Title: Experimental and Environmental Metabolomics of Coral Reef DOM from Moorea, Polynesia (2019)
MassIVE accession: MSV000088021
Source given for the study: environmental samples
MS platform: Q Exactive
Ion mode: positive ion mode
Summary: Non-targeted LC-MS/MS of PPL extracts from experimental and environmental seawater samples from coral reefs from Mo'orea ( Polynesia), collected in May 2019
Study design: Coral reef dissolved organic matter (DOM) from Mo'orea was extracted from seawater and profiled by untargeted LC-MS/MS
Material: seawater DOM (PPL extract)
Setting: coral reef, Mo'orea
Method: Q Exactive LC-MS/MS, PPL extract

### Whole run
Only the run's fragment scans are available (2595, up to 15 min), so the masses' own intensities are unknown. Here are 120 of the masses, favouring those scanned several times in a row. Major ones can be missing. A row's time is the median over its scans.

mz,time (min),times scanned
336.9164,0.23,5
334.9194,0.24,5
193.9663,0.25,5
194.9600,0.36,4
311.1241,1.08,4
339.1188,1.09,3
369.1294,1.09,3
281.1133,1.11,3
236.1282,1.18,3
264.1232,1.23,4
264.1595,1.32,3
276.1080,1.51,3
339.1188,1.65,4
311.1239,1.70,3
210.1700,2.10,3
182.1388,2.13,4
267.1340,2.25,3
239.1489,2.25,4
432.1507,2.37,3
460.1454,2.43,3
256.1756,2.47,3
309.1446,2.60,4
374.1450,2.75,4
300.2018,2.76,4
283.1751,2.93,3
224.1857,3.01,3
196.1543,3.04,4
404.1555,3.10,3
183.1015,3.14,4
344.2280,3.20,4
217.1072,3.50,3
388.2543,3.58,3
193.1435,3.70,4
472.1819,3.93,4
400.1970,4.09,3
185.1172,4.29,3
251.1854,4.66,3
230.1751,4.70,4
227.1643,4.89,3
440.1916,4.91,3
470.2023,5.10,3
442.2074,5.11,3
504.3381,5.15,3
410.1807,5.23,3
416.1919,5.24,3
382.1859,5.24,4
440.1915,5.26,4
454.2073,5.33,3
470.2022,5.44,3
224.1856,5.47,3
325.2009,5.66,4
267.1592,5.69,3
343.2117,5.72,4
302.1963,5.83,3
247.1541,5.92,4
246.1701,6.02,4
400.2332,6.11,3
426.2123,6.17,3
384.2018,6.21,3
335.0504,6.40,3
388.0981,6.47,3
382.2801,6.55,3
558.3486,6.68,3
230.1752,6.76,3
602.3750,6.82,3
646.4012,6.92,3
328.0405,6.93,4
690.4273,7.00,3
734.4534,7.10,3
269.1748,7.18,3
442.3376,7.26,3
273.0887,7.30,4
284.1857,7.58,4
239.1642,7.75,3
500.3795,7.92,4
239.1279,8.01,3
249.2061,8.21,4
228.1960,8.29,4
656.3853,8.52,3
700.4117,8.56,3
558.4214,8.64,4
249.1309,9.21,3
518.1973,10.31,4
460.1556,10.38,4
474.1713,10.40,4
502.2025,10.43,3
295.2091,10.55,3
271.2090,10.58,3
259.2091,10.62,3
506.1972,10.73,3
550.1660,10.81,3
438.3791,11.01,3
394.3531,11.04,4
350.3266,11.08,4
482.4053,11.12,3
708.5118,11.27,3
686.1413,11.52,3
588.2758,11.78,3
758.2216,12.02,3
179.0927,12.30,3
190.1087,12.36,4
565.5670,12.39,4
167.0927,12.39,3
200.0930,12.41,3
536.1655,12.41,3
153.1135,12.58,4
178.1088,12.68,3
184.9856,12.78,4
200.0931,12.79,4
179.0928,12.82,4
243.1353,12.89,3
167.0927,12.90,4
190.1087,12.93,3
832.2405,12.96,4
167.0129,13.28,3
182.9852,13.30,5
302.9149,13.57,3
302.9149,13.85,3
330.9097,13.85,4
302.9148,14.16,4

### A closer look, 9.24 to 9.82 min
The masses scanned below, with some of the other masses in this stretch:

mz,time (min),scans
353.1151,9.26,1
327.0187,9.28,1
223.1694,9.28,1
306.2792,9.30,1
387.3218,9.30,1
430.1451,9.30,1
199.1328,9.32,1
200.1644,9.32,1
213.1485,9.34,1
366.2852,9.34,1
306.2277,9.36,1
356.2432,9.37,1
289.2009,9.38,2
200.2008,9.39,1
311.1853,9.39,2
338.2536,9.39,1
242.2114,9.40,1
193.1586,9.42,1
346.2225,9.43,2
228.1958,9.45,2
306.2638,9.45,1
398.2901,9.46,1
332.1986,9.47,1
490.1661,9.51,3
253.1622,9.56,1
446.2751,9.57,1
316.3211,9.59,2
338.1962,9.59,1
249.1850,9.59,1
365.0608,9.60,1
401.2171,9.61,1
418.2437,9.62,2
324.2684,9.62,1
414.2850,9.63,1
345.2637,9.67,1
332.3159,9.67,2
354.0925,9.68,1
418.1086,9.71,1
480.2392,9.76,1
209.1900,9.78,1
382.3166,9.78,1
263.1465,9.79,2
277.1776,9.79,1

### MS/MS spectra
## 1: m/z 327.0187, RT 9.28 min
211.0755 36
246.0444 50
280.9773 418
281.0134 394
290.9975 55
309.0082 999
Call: Likely formula C15H12Cl2O4 ([M+H]+, ion C15H13Cl2O4+). Estimated probability 0.97. Class: Benzene and substituted derivatives.
Peaks: 280.9773 C13H7Cl2O3+; 281.0134 C14H11Cl2O2+; 290.9975 C15H9Cl2O2+; 309.0082 C15H11Cl2O3+

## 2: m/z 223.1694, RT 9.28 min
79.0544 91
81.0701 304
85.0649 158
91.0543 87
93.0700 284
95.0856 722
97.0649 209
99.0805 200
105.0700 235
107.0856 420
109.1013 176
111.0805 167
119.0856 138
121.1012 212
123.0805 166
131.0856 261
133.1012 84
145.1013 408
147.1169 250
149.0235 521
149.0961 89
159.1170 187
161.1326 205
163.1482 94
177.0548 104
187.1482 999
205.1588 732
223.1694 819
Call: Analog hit: 5-hydroxyculmorin | CC1(C)C(O)CCC2(C)C3C(O)CC2(C)C(O)C31 | [M+H-H2O]+ | delta -14.0157 | -CH2. Ion formula C14H23O2+. Treat the relationship as a lead only.
Peaks: 79.0544 C6H7+; 81.0701 C6H9+; 85.0649 C5H9O+; 91.0543 C7H7+; 93.0700 C7H9+; 95.0856 C7H11+; 97.0649 C6H9O+; 99.0805 C6H11O+; 105.0700 C8H9+; 107.0856 C8H11+; 109.1013 C8H13+; 111.0805 C7H11O+; 119.0856 C9H11+; 121.1012 C9H13+; 123.0805 C8H11O+; 133.1012 C10H13+; 145.1013 C11H13+; 147.1169 C11H15+; 149.0961 C10H13O+; 159.1170 C12H15+; 161.1326 C12H17+; 163.1482 C12H19+; 187.1482 C14H19+; 205.1588 C14H21O+; 223.1694 C14H23O2+ (precursor)

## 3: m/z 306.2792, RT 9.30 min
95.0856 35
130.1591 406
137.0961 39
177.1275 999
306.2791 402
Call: Likely formula C20H35NO ([M+H]+, ion C20H36NO+). Estimated probability 0.78.
Peaks: 130.1591 C8H20N+; 177.1275 C12H17O+; 306.2791 C20H36NO+ (precursor)
Structure candidates for C20H35NO [M+H]+, most likely first: 2-tert-butyl-6-[(dibutylamino)methyl]-4-methylphenol, CCCCN(CCCC)Cc1cc(C)cc(C(C)(C)C)c1O 0.34; 2-tert-butyl-4-[(dibutylamino)methyl]-6-methylphenol, CCCCN(CCCC)Cc1cc(C)c(O)c(C(C)(C)C)c1 0.04; something else 0.62

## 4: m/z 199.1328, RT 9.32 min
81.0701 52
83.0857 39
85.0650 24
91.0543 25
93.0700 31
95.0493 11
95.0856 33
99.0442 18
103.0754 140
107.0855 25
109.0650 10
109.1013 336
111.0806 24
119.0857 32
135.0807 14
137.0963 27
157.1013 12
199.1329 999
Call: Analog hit: FA 9:2 | [M+H]+ | delta +44.0262 | +C2H4O. Ion C11H19O3+, neutral C11H18O3. The link is tentative.
Peaks: 81.0701 C6H9+; 83.0857 C6H11+; 85.0650 C5H9O+; 91.0543 C7H7+; 93.0700 C7H9+; 95.0493 C6H7O+; 95.0856 C7H11+; 99.0442 C5H7O2+; 103.0754 C5H11O2+; 107.0855 C8H11+; 109.0650 C7H9O+; 109.1013 C8H13+; 111.0806 C7H11O+; 119.0857 C9H11+; 135.0807 C9H11O+; 137.0963 C9H13O+; 199.1329 C11H19O3+ (precursor)

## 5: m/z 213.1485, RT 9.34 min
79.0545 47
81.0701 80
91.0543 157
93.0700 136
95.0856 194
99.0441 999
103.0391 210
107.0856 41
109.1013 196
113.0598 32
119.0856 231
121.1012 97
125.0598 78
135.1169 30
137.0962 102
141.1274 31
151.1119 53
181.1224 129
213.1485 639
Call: Ion formula C12H21O3+; adduct and structure open. Estimated probability 1.00.
Peaks: 79.0545 C6H7+; 81.0701 C6H9+; 91.0543 C7H7+; 93.0700 C7H9+; 95.0856 C7H11+; 99.0441 C5H7O2+; 103.0391 C4H7O3+; 107.0856 C8H11+; 109.1013 C8H13+; 119.0856 C9H11+; 121.1012 C9H13+; 125.0598 C7H9O2+; 137.0962 C9H13O+; 151.1119 C10H15O+; 181.1224 C11H17O2+; 213.1485 C12H21O3+ (precursor)

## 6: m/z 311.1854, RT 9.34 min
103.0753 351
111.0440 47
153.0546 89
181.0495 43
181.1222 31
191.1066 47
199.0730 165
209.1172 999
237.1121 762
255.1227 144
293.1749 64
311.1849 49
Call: Tentative composition C17H27O5+. Estimated probability 0.83.
Peaks: 103.0753 C5H11O2+; 111.0440 C6H7O2+; 153.0546 C8H9O3+; 181.0495 C9H9O4+; 191.1066 C12H15O2+; 209.1172 C12H17O3+; 237.1121 C13H17O4+; 255.1227 C13H19O5+; 293.1749 C17H25O4+; 311.1849 C17H27O5+ (precursor)

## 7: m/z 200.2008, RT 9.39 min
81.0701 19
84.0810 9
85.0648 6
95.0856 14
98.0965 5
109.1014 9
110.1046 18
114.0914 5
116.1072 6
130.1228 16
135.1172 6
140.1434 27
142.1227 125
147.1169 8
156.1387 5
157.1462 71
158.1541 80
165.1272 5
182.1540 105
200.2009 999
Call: Likely formula C12H25NO ([M+H]+, ion C12H26NO+). Estimated probability 0.92.
Peaks: 81.0701 C6H9+; 84.0810 C5H10N+; 85.0648 C5H9O+; 95.0856 C7H11+; 98.0965 C6H12N+; 109.1014 C8H13+; 114.0914 C6H12NO+; 116.1072 C6H14NO+; 130.1228 C7H16NO+; 140.1434 C9H18N+; 142.1227 C8H16NO+; 156.1387 C9H18NO+; 158.1541 C9H20NO+; 200.2009 C12H26NO+ (precursor)

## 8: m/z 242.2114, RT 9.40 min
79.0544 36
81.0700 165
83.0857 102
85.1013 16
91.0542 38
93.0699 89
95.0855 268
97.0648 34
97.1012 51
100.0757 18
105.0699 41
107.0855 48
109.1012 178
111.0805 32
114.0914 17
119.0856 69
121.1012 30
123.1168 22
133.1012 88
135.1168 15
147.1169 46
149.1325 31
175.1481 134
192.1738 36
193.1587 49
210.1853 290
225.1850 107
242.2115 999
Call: Ion formula C14H28NO2+; adduct and structure open. Estimated probability 1.00.
Peaks: 79.0544 C6H7+; 81.0700 C6H9+; 83.0857 C6H11+; 85.1013 C6H13+; 91.0542 C7H7+; 93.0699 C7H9+; 95.0855 C7H11+; 97.0648 C6H9O+; 97.1012 C7H13+; 100.0757 C5H10NO+; 105.0699 C8H9+; 107.0855 C8H11+; 109.1012 C8H13+; 111.0805 C7H11O+; 114.0914 C6H12NO+; 119.0856 C9H11+; 121.1012 C9H13+; 123.1168 C9H15+; 133.1012 C10H13+; 147.1169 C11H15+; 149.1325 C11H17+; 175.1481 C13H19+; 193.1587 C13H21O+; 210.1853 C13H24NO+; 225.1850 C14H25O2+; 242.2115 C14H28NO2+ (precursor)

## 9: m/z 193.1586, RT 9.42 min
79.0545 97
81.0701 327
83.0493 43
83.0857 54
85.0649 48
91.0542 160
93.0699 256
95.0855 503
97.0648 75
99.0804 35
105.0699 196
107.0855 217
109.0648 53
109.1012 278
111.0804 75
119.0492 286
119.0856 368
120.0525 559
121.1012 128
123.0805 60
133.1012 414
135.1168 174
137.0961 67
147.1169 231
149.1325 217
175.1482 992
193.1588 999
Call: Ion formula C13H21O+; adduct and structure open. Possibly formed in the source. Estimated probability 1.00.
Peaks: 79.0545 C6H7+; 81.0701 C6H9+; 83.0493 C5H7O+; 83.0857 C6H11+; 85.0649 C5H9O+; 91.0542 C7H7+; 93.0699 C7H9+; 95.0855 C7H11+; 97.0648 C6H9O+; 105.0699 C8H9+; 107.0855 C8H11+; 109.0648 C7H9O+; 109.1012 C8H13+; 111.0804 C7H11O+; 119.0856 C9H11+; 121.1012 C9H13+; 123.0805 C8H11O+; 133.1012 C10H13+; 135.1168 C10H15+; 137.0961 C9H13O+; 147.1169 C11H15+; 149.1325 C11H17+; 175.1482 C13H19+; 193.1588 C13H21O+ (precursor)

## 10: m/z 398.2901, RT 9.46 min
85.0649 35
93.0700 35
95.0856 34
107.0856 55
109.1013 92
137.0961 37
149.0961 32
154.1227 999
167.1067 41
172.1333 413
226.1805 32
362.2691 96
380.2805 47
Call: Likely formula C22H39NO5 ([M+H]+, ion C22H40NO5+). Estimated probability 0.98.
Peaks: 107.0856 C8H11+; 109.1013 C8H13+; 154.1227 C9H16NO+; 167.1067 C10H15O2+; 172.1333 C9H18NO2+; 362.2691 C22H36NO3+; 380.2805 C22H38NO4+
Structure candidates for C22H39NO5 [M+H]+, most likely first: O=C(O)CCCCCCCCCCCC(=O)NCC1(CC(=O)O)CCCCC1 (in silico) 0.10; something else 0.90

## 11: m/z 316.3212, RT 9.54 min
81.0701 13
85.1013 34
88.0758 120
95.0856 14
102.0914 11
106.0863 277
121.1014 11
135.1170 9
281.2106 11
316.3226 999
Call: Ion formula C19H42NO2+; adduct and structure open. Estimated probability 1.00.
Peaks: 81.0701 C6H9+; 85.1013 C6H13+; 95.0856 C7H11+; 316.3226 C19H42NO2+ (precursor)

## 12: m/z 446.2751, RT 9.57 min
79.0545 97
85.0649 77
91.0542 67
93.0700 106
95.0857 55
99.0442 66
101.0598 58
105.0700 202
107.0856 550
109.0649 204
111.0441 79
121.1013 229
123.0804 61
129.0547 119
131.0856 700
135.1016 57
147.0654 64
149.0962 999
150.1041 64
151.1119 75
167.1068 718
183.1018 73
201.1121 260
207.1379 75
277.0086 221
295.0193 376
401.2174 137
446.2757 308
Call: Likely formula C22H36O8 ([M+NH4]+, ion C22H40NO8+). Estimated probability 0.95.
Peaks: 79.0545 C6H7+; 85.0649 C5H9O+; 91.0542 C7H7+; 93.0700 C7H9+; 95.0857 C7H11+; 99.0442 C5H7O2+; 101.0598 C5H9O2+; 105.0700 C8H9+; 107.0856 C8H11+; 109.0649 C7H9O+; 111.0441 C6H7O2+; 121.1013 C9H13+; 123.0804 C8H11O+; 129.0547 C6H9O3+; 131.0856 C10H11+; 135.1016 C6H15O3+; 147.0654 C6H11O4+; 149.0962 C10H13O+; 151.1119 C10H15O+; 167.1068 C10H15O2+; 183.1018 C10H15O3+; 201.1121 C10H17O4+; 207.1379 C13H19O2+; 401.2174 C20H33O8+; 446.2757 C22H40NO8+ (precursor)

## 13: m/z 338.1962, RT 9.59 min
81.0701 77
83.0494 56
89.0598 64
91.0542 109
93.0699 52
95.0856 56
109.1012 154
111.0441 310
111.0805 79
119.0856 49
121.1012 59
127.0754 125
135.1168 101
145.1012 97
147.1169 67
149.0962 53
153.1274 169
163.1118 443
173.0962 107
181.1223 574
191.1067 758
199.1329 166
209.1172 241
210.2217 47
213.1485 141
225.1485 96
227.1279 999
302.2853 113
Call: Likely formula C18H24O5 ([M+NH4]+, ion C18H28NO5+). Estimated probability 0.99.
Peaks: 81.0701 C6H9+; 83.0494 C5H7O+; 91.0542 C7H7+; 93.0699 C7H9+; 95.0856 C7H11+; 109.1012 C8H13+; 111.0441 C6H7O2+; 111.0805 C7H11O+; 119.0856 C9H11+; 121.1012 C9H13+; 127.0754 C7H11O2+; 135.1168 C10H15+; 145.1012 C11H13+; 147.1169 C11H15+; 149.0962 C10H13O+; 153.1274 C10H17O+; 163.1118 C11H15O+; 173.0962 C12H13O+; 181.1223 C11H17O2+; 191.1067 C12H15O2+; 199.1329 C11H19O3+; 209.1172 C12H17O3+; 213.1485 C12H21O3+; 225.1485 C13H21O3+; 227.1279 C12H19O4+

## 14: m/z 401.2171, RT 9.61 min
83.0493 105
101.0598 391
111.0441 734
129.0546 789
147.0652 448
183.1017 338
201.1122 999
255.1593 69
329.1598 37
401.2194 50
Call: Ion formula C20H33O8+; adduct and structure open. Estimated probability 1.00. Class: Carboxylic acids and derivatives.
Peaks: 83.0493 C5H7O+; 101.0598 C5H9O2+; 111.0441 C6H7O2+; 129.0546 C6H9O3+; 147.0652 C6H11O4+; 183.1017 C10H15O3+; 201.1122 C10H17O4+; 255.1593 C14H23O4+; 401.2194 C20H33O8+ (precursor)

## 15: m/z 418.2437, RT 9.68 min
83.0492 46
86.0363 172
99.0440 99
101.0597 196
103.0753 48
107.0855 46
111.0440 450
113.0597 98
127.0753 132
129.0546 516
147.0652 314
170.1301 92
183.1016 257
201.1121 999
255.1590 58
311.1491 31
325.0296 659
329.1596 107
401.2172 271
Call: Ion formula C20H36NO8+; adduct and structure open. Estimated probability 0.98.
Peaks: 83.0492 C5H7O+; 99.0440 C5H7O2+; 101.0597 C5H9O2+; 103.0753 C5H11O2+; 107.0855 C8H11+; 111.0440 C6H7O2+; 113.0597 C6H9O2+; 127.0753 C7H11O2+; 129.0546 C6H9O3+; 147.0652 C6H11O4+; 183.1016 C10H15O3+; 201.1121 C10H17O4+; 255.1590 C14H23O4+; 329.1596 C16H25O7+; 401.2172 C20H33O8+

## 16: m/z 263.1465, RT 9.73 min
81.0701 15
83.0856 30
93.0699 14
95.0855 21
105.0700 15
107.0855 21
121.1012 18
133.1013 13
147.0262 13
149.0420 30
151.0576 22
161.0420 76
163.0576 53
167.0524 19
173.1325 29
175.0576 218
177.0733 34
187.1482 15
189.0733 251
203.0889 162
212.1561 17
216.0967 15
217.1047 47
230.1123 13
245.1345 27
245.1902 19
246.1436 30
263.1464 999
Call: Ion formula C16H23OS+; adduct and structure open. Estimated probability 0.91.
Peaks: 81.0701 C6H9+; 83.0856 C6H11+; 93.0699 C7H9+; 95.0855 C7H11+; 105.0700 C8H9+; 107.0855 C8H11+; 121.1012 C9H13+; 133.1013 C10H13+; 147.0262 C9H7S+; 149.0420 C9H9S+; 151.0576 C9H11S+; 161.0420 C10H9S+; 163.0576 C10H11S+; 167.0524 C9H11OS+; 173.1325 C13H17+; 175.0576 C11H11S+; 177.0733 C11H13S+; 187.1482 C14H19+; 189.0733 C12H13S+; 203.0889 C13H15S+; 217.1047 C14H17S+; 246.1436 C16H22S+•; 263.1464 C16H23OS+ (precursor)

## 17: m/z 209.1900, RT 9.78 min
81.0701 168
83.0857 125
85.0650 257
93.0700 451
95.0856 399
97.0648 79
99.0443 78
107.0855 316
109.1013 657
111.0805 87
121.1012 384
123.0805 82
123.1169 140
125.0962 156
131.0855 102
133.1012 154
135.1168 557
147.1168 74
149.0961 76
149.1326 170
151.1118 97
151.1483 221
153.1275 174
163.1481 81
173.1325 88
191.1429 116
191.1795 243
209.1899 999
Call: Ion formula C14H25O+; adduct and structure open. Estimated probability 1.00.
Peaks: 81.0701 C6H9+; 83.0857 C6H11+; 85.0650 C5H9O+; 93.0700 C7H9+; 95.0856 C7H11+; 97.0648 C6H9O+; 107.0855 C8H11+; 109.1013 C8H13+; 111.0805 C7H11O+; 121.1012 C9H13+; 123.0805 C8H11O+; 123.1169 C9H15+; 125.0962 C8H13O+; 135.1168 C10H15+; 147.1168 C11H15+; 149.1326 C11H17+; 151.1118 C10H15O+; 151.1483 C11H19+; 153.1275 C10H17O+; 163.1481 C12H19+; 191.1795 C14H23+; 209.1899 C14H25O+ (precursor)

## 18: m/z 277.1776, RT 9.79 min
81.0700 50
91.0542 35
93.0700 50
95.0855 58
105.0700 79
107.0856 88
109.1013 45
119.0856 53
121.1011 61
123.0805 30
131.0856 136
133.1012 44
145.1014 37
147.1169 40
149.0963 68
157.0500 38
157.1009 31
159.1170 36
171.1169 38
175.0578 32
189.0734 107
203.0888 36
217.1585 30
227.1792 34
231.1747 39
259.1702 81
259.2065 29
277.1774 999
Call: Ion formula C15H26NaO3+; adduct and structure open. Another ion of the same compound would help confirm this. Estimated probability 0.98.
Peaks: 81.0700 C6H9+; 91.0542 C7H7+; 93.0700 C7H9+; 95.0855 C7H11+; 105.0700 C8H9+; 107.0856 C8H11+; 109.1013 C8H13+; 119.0856 C9H11+; 121.1011 C9H13+; 123.0805 C8H11O+; 131.0856 C10H11+; 133.1012 C10H13+; 145.1014 C11H13+; 147.1169 C11H15+; 149.0963 C10H13O+; 157.1009 C12H13+; 159.1170 C12H15+; 171.1169 C13H15+; 217.1585 C15H21O+; 277.1774 C15H26NaO3+ (precursor)

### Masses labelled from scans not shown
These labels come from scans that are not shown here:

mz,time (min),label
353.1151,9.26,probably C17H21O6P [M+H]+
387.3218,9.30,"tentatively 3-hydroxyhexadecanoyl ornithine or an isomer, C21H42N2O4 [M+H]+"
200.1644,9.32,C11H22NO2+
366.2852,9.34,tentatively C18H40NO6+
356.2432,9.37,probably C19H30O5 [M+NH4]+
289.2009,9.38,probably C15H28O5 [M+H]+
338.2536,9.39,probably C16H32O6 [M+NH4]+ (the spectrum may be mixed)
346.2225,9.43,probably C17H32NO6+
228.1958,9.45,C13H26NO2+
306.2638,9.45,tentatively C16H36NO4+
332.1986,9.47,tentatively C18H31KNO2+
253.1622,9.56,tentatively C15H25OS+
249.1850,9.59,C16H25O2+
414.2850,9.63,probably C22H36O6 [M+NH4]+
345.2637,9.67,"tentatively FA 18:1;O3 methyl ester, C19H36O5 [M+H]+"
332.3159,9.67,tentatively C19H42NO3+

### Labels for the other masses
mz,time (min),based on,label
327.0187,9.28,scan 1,probably C15H12Cl2O4 [M+H]+
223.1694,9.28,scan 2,C14H23O2+
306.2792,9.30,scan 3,probably C20H35NO [M+H]+
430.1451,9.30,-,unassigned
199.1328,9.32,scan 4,probably C11H18O3 [M+H]+
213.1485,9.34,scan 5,C12H21O3+
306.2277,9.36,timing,probably [M+NH4]+ of the molecule that gives 289.2009 (C15H28O5)
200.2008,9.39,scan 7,probably C12H25NO [M+H]+
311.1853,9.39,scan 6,tentatively C17H27O5+
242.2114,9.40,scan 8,C14H28NO2+
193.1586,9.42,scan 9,C13H21O+
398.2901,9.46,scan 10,probably C22H39NO5 [M+H]+
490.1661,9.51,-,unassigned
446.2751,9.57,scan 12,probably C22H36O8 [M+NH4]+
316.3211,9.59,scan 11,C19H42NO2+
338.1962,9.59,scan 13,probably C18H24O5 [M+NH4]+
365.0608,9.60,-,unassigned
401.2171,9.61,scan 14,C20H33O8+
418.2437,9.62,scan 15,C20H36NO8+
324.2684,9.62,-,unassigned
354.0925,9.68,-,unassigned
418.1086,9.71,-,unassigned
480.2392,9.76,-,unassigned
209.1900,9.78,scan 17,C14H25O+
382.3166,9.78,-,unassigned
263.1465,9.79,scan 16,C16H23OS+
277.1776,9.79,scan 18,probably C15H26NaO3+

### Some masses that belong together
- At 9.38 min, 2 masses probably come from one molecule, C15H28O5: 289.2009 [M+H]+ and 306.2277 [M+NH4]+.